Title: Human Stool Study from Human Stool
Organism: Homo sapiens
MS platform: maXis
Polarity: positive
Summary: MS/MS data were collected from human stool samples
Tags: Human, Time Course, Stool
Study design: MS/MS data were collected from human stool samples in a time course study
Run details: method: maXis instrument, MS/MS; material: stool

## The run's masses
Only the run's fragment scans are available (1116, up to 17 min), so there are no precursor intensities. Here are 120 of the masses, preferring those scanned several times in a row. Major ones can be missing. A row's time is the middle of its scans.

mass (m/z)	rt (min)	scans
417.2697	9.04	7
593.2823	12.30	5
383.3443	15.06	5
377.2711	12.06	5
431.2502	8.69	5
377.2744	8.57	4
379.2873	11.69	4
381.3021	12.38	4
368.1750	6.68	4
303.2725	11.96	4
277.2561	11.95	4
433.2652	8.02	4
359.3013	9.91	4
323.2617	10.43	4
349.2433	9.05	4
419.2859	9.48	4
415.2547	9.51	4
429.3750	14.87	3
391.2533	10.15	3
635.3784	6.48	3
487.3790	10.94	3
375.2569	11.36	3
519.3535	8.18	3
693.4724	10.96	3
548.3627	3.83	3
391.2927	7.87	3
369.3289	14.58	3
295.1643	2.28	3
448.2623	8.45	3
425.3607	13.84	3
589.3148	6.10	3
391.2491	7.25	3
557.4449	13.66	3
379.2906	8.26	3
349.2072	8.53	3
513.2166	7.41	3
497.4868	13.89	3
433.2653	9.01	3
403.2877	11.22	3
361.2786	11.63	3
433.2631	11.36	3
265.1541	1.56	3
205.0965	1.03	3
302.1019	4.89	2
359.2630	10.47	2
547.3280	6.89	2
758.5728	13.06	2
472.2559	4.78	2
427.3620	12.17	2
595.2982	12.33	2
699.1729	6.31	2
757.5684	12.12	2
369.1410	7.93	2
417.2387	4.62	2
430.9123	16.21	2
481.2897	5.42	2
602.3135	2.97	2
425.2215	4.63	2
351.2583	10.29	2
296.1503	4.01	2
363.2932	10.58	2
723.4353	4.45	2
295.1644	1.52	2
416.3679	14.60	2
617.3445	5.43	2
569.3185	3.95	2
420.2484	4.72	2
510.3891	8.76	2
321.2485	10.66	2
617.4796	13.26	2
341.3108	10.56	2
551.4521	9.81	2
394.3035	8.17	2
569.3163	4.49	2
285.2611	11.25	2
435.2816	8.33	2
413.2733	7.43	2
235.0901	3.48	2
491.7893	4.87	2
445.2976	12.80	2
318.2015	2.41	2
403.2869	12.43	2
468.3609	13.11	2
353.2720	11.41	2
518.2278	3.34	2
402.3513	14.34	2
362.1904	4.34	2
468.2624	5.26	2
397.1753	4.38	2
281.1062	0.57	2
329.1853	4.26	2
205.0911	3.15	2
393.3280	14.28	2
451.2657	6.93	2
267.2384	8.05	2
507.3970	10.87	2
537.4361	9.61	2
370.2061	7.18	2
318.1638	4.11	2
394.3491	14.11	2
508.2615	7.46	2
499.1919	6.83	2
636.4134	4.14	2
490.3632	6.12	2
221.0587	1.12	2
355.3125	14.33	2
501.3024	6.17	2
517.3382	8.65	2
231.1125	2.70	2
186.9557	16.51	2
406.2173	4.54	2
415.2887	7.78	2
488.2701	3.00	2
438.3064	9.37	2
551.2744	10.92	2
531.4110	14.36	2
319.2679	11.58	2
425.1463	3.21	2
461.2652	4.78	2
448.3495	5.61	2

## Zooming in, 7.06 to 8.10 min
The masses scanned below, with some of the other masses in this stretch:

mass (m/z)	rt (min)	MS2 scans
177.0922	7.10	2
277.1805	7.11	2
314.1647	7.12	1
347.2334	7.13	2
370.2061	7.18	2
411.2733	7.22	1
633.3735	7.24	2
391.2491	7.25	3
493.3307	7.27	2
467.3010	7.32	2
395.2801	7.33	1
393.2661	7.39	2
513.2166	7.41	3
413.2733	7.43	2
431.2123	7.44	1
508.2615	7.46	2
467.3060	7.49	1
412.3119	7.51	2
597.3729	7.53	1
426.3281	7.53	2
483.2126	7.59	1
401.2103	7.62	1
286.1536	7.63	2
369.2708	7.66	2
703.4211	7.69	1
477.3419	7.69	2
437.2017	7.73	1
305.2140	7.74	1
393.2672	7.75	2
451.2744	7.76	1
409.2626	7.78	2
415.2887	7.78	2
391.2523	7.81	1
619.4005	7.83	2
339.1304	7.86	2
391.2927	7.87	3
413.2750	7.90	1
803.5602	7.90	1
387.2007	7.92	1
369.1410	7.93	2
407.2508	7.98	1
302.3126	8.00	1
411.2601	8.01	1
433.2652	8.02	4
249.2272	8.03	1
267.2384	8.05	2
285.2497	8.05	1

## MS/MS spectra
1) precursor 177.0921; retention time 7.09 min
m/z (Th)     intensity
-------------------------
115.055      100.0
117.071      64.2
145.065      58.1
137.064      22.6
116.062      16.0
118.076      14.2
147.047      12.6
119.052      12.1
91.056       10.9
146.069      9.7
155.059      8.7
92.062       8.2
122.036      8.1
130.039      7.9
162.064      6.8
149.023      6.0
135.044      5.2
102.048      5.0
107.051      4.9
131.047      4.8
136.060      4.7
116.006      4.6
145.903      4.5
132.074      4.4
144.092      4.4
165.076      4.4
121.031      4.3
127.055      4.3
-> The ion is C11H13O2+. Estimated probability 0.91.
Peak formulas, by exact mass:
m/z 91.056 C7H7+ loss of C4H6O2
m/z 107.051 C7H7O+ loss of C4H6O
m/z 115.055 C9H7+ loss of C2H6O2
m/z 117.071 C9H9+ loss of C2H4O2
m/z 127.055 C10H7+
m/z 135.044 C8H7O2+ loss of C3H6
m/z 145.065 C10H9O+ loss of CH4O

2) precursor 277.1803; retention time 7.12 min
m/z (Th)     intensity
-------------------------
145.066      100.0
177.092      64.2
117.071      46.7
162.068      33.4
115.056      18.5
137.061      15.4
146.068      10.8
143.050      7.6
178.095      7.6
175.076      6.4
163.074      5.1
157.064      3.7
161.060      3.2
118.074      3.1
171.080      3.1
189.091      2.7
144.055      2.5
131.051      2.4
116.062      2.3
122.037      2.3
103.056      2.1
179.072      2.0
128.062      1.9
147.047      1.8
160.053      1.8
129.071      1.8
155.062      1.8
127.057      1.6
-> Putatively 6-Gingerol (C17H26O4, [M+H-H2O]+): CCCCCC(O)CC(=O)CCc1ccc(O)c(OC)c1. Class: Phenols.
Peak formulas, by exact mass:
m/z 103.056 C8H7+
m/z 115.056 C9H7+
m/z 117.071 C9H9+
m/z 129.071 C10H9+
m/z 131.051 C9H7O+
m/z 137.061 C8H9O2+
m/z 143.050 C10H7O+
m/z 145.066 C10H9O+
m/z 161.060 C10H9O2+
m/z 175.076 C11H11O2+
m/z 177.092 C11H13O2+
m/z 189.091 C12H13O2+ loss of C5H12O

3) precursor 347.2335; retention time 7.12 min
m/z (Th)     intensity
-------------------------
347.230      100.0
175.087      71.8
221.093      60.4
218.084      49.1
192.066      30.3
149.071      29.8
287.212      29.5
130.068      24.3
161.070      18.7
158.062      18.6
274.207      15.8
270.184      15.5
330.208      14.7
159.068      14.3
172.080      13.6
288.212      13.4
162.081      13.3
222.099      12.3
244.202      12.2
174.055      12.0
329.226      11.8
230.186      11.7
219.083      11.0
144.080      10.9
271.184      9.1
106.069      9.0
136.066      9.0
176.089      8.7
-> Likely formula C20H30N2O3 ([M+H]+, ion C20H31N2O3+). Estimated probability 0.87.
Peak formulas, by exact mass:
m/z 144.080 C10H10N+
m/z 149.071 C8H9N2O+
m/z 158.062 C10H8NO+
m/z 161.070 C9H9N2O+
m/z 174.055 C10H8NO2+
m/z 175.087 C10H11N2O+
m/z 192.066 C10H10NO3+
m/z 221.093 C11H13N2O3+
m/z 270.184 C18H24NO+ loss of C2H7NO2
m/z 271.184 C17H23N2O+ loss of C3H8O2
m/z 287.212 C18H27N2O+ loss of C2H4O2
m/z 329.226 C20H29N2O2+ loss of H2O
m/z 330.208 C20H28NO3+ loss of NH3
m/z 347.230 C20H31N2O3+ precursor

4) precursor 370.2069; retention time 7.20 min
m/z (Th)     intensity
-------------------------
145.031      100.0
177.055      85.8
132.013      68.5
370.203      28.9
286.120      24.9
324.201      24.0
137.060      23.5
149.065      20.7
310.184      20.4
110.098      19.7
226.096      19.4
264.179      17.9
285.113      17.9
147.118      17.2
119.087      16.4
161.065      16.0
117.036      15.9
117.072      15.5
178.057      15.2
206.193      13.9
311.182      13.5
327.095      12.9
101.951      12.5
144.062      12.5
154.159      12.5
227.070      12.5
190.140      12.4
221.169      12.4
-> Best ion formula, uncertain: C19H32NO4S+. A better scan would help confirm this. Estimated probability 0.73.
Peak formulas, by exact mass:
m/z 110.098 C7H12N+
m/z 117.036 C5H9OS+
m/z 117.072 C6H13S+
m/z 119.087 C9H11+
m/z 132.013 C4H6NO2S+
m/z 137.060 C8H9O2+
m/z 145.031 C6H9O2S+
m/z 147.118 C11H15+
m/z 149.065 C6H13O2S+
m/z 154.159 C10H20N+
m/z 161.065 C7H13O2S+
m/z 177.055 C10H9O3+
m/z 206.193 C14H24N+
m/z 264.179 C16H26NS+
m/z 285.113 C14H21O4S+ loss of C5H11N
m/z 310.184 C17H28NO2S+ loss of C2H4O2
m/z 324.201 C18H30NO2S+ loss of CH2O2
m/z 370.203 C19H32NO4S+ precursor

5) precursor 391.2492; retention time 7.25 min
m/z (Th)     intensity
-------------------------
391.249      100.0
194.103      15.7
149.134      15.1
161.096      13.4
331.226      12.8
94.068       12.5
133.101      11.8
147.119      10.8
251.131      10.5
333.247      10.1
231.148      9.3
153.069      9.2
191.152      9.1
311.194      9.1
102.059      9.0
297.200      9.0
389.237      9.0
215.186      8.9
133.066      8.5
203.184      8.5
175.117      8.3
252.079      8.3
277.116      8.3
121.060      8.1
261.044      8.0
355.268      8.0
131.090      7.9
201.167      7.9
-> Best ion formula, uncertain: C23H35O5+. A better scan would help confirm this.

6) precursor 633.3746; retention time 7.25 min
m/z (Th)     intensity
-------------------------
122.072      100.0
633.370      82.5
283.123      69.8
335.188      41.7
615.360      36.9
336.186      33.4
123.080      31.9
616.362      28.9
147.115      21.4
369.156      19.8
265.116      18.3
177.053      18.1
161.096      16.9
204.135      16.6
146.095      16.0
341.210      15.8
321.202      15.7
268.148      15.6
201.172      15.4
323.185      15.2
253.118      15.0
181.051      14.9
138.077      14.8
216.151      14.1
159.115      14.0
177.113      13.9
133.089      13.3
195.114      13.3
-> Tentative formulas, best first: C34H53N2O9+ 0.55. If right, neutral C34H52N2O9, [M+H]+. If C34H53N2O9+: fragment formulas: 615.360 C34H51N2O8+, 369.156 C18H25O8+, 323.185 C18H27O5+, 321.202 C14H29N2O6+, 283.123 C20H15N2+, 253.118 C12H17N2O4+, 195.114 C10H15N2O2+, 181.051 C9H9O4+, 177.053 C10H9O3+, 161.096 C11H13O+, 159.115 C12H15+, 146.095 C10H12N+, 138.077 C4H12NO4+, 123.080 C8H11O+. Precursor loses H2O to 615.360.

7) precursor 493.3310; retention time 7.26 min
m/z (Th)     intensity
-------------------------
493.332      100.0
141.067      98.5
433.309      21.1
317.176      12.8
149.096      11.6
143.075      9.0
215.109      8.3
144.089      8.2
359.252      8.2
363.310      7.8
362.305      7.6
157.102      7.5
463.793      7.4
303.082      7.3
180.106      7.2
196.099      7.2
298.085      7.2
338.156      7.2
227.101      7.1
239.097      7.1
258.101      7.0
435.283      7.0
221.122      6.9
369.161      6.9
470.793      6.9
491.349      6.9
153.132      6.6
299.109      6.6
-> Tentative formulas, best first: C24H49N2O6S+ 0.09. Precursor loses C2H4O2 to 433.309.

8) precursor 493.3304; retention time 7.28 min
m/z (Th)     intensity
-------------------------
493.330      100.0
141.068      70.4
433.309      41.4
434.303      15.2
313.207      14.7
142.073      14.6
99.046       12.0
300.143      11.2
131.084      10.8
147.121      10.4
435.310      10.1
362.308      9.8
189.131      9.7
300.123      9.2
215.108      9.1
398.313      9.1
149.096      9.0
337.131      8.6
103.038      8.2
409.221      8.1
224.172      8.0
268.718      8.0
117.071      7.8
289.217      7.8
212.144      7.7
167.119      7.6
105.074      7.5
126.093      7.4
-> Precursor loses C2H4O2 to 433.309. Fragments with one fitting formula: 103.038 C4H7O3+.

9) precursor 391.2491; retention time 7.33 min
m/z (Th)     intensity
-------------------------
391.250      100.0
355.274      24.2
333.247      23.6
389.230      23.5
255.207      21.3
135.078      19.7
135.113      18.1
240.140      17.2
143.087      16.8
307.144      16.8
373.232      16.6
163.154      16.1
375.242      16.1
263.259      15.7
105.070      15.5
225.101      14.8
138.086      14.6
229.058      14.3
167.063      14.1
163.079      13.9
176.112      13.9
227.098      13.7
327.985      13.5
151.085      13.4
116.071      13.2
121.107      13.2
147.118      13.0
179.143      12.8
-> Best ion formula, uncertain: C23H35O5+. A better scan would help confirm this. Some main peaks are unassigned, so the spectrum may be mixed.

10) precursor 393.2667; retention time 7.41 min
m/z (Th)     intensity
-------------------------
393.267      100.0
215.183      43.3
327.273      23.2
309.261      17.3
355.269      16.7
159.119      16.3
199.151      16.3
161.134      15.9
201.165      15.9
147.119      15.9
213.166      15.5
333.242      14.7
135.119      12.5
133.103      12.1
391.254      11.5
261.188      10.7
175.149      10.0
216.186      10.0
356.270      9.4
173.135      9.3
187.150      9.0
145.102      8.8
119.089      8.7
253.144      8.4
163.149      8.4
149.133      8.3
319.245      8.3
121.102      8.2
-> Best ion formula, uncertain: C23H37O5+. A better scan would help confirm this. Some main peaks are unassigned, so the spectrum may be mixed.

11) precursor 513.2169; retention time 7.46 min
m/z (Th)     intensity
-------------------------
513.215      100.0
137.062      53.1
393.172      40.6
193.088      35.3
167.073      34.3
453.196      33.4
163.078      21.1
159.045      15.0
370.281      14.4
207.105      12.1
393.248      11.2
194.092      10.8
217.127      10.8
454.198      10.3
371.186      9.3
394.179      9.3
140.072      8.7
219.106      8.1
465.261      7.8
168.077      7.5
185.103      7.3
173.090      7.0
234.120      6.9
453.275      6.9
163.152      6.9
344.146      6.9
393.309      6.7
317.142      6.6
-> Precursor loses C2H4O2 to 453.196.

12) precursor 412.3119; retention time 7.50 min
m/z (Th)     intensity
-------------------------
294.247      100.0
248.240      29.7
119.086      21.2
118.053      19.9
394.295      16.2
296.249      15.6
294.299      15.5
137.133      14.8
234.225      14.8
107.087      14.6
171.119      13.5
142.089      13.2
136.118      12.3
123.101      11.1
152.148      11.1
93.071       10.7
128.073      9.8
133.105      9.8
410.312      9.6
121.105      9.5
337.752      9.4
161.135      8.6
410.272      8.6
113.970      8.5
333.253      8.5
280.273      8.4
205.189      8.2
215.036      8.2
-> Fragments with one fitting formula: 137.133 C10H17+, 107.087 C8H11+, 93.071 C7H9+.

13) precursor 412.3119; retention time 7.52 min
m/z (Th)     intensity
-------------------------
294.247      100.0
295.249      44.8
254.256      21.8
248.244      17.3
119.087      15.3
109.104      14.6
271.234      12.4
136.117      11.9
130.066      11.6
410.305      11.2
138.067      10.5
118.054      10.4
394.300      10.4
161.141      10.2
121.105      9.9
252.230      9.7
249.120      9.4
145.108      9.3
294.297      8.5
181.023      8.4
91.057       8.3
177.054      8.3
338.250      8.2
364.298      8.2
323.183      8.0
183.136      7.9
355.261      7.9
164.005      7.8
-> Precursor loses H2O to 394.300. Fragments with one fitting formula: 161.141 C6H17N4O+.

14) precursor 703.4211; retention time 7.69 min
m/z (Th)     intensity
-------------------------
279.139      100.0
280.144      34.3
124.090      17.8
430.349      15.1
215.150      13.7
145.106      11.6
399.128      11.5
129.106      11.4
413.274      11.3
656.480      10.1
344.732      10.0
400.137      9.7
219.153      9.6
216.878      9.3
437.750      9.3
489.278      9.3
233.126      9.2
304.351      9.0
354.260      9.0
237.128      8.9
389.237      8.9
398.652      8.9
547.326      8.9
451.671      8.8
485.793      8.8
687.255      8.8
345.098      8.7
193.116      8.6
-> Ion C42H52FN8O+; neutral C42H51FN8O, RDBE 21; structure open.
Peak formulas, by exact mass:
m/z 124.090 C3H11FN3O+
m/z 129.106 C8H14F+
m/z 219.153 C15H20F+
m/z 279.139 C12H16FN6O+
m/z 345.098 C17H10FN8+
m/z 354.260 C24H33FN+

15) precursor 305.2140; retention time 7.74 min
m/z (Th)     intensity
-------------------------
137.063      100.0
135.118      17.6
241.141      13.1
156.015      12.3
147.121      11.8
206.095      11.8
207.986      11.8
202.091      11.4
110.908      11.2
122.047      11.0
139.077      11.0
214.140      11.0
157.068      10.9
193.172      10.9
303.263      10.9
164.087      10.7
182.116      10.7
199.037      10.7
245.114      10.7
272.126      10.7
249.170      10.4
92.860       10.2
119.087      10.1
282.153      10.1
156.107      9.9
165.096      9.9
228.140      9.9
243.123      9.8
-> Tentative formulas, best first: C16H33O3S+ 0.15. Fragments with one fitting formula: 135.118 C10H15+.

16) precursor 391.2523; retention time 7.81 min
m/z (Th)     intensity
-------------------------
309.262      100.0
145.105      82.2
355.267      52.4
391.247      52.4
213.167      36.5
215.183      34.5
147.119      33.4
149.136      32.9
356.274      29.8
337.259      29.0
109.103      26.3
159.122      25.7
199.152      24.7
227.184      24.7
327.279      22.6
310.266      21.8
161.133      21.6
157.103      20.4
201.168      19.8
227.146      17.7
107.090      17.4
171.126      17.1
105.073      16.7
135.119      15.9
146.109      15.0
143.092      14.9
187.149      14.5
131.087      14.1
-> No confident match or formula.

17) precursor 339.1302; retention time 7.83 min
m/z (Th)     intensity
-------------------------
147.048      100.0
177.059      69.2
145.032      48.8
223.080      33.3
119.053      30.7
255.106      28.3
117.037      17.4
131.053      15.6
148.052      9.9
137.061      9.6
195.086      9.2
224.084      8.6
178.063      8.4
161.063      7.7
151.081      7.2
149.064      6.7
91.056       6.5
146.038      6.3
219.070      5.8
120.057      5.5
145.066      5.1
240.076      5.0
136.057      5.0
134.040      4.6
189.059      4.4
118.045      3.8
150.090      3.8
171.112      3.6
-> Best ion formula, uncertain: C19H19N2O4+. A better scan would help confirm this. Some main peaks are unassigned, so the spectrum may be mixed.

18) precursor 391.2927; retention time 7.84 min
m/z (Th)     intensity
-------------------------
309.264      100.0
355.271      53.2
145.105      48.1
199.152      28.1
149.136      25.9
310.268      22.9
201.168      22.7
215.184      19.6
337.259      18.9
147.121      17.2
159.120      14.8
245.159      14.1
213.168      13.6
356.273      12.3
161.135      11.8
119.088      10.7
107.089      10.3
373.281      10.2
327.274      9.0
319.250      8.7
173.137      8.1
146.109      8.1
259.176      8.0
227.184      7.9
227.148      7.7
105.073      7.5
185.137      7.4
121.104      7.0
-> Precursor loses H2O to 373.281, 2 H2O to 355.271, 3 H2O to 337.259.

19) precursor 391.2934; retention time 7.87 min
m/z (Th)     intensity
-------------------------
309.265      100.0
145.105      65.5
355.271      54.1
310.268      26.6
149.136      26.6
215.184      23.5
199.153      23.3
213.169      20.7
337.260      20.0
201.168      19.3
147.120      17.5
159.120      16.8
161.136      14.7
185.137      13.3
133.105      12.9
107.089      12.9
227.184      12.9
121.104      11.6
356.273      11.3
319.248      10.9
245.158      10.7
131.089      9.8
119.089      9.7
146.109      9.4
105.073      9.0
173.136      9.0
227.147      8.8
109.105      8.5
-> Precursor loses 2 H2O to 355.271, 3 H2O to 337.260.

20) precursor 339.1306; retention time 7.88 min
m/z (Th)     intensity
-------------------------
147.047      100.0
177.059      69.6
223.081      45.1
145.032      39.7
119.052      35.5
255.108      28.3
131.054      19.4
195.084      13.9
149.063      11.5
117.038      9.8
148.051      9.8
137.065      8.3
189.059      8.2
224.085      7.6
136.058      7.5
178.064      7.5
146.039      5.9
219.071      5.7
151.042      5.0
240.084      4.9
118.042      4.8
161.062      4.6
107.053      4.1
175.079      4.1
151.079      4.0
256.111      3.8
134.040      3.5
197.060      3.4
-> Best ion formula, uncertain: C19H19N2O4+. A better scan would help confirm this. Some main peaks are unassigned, so the spectrum may be mixed.

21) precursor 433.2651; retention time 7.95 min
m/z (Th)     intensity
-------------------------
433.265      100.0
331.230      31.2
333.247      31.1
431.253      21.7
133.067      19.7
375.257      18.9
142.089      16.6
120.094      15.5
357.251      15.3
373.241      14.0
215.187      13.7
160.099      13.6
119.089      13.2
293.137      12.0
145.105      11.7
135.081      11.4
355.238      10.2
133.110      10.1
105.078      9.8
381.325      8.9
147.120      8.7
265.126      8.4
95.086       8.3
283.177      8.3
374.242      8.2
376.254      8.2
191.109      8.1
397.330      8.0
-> Precursor loses C2H4O2 to 373.241. Fragments with one fitting formula: 95.086 C7H11+.

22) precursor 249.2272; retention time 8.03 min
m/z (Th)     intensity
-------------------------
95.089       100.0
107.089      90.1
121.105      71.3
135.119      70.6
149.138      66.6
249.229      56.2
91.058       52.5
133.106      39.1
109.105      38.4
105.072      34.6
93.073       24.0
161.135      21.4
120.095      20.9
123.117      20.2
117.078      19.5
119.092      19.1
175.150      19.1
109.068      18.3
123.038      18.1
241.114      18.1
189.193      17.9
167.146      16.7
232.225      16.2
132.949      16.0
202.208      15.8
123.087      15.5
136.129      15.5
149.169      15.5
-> Fragments with one fitting formula: 149.138 C5H17N4O+.

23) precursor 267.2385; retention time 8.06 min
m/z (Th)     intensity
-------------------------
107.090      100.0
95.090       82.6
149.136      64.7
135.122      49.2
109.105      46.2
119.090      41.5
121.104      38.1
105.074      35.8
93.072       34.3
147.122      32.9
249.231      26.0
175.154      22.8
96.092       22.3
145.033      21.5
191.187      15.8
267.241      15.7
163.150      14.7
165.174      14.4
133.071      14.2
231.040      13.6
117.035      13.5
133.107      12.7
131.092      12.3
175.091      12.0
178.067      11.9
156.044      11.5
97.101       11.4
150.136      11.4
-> No annotation.

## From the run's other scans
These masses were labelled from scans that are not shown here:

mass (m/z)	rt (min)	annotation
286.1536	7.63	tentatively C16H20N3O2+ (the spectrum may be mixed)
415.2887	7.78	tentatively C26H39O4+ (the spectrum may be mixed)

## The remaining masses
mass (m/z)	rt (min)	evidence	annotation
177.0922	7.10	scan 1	C11H13O2+
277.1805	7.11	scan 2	putatively 6-Gingerol, C17H26O4 [M+H-H2O]+
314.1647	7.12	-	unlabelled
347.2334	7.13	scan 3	probably C20H30N2O3 [M+H]+
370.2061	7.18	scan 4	tentatively C19H32NO4S+
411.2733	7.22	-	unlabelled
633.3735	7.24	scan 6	unlabelled
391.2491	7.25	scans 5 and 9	tentatively C23H35O5+
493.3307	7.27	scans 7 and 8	unlabelled
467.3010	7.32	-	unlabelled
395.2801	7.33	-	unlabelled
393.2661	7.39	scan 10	tentatively C23H37O5+ (the spectrum may be mixed)
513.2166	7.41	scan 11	unlabelled
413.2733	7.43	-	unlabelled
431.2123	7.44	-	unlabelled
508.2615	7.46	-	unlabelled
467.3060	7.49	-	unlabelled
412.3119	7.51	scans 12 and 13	unlabelled
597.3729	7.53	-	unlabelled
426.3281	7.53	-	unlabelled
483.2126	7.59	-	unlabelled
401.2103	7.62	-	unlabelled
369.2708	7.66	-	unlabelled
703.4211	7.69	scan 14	C42H52FN8O+
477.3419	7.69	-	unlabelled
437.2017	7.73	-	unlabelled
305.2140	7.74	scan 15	unlabelled
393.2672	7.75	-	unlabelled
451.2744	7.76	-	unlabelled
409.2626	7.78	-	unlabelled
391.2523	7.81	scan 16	unlabelled
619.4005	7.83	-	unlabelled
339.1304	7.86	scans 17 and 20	tentatively C19H19N2O4+ (the spectrum may be mixed)
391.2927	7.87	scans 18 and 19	unlabelled
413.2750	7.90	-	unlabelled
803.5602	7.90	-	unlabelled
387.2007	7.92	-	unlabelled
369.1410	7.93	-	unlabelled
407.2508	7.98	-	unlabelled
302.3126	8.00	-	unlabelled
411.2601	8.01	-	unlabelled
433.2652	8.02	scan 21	unlabelled
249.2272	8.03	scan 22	unlabelled
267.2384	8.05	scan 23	unlabelled
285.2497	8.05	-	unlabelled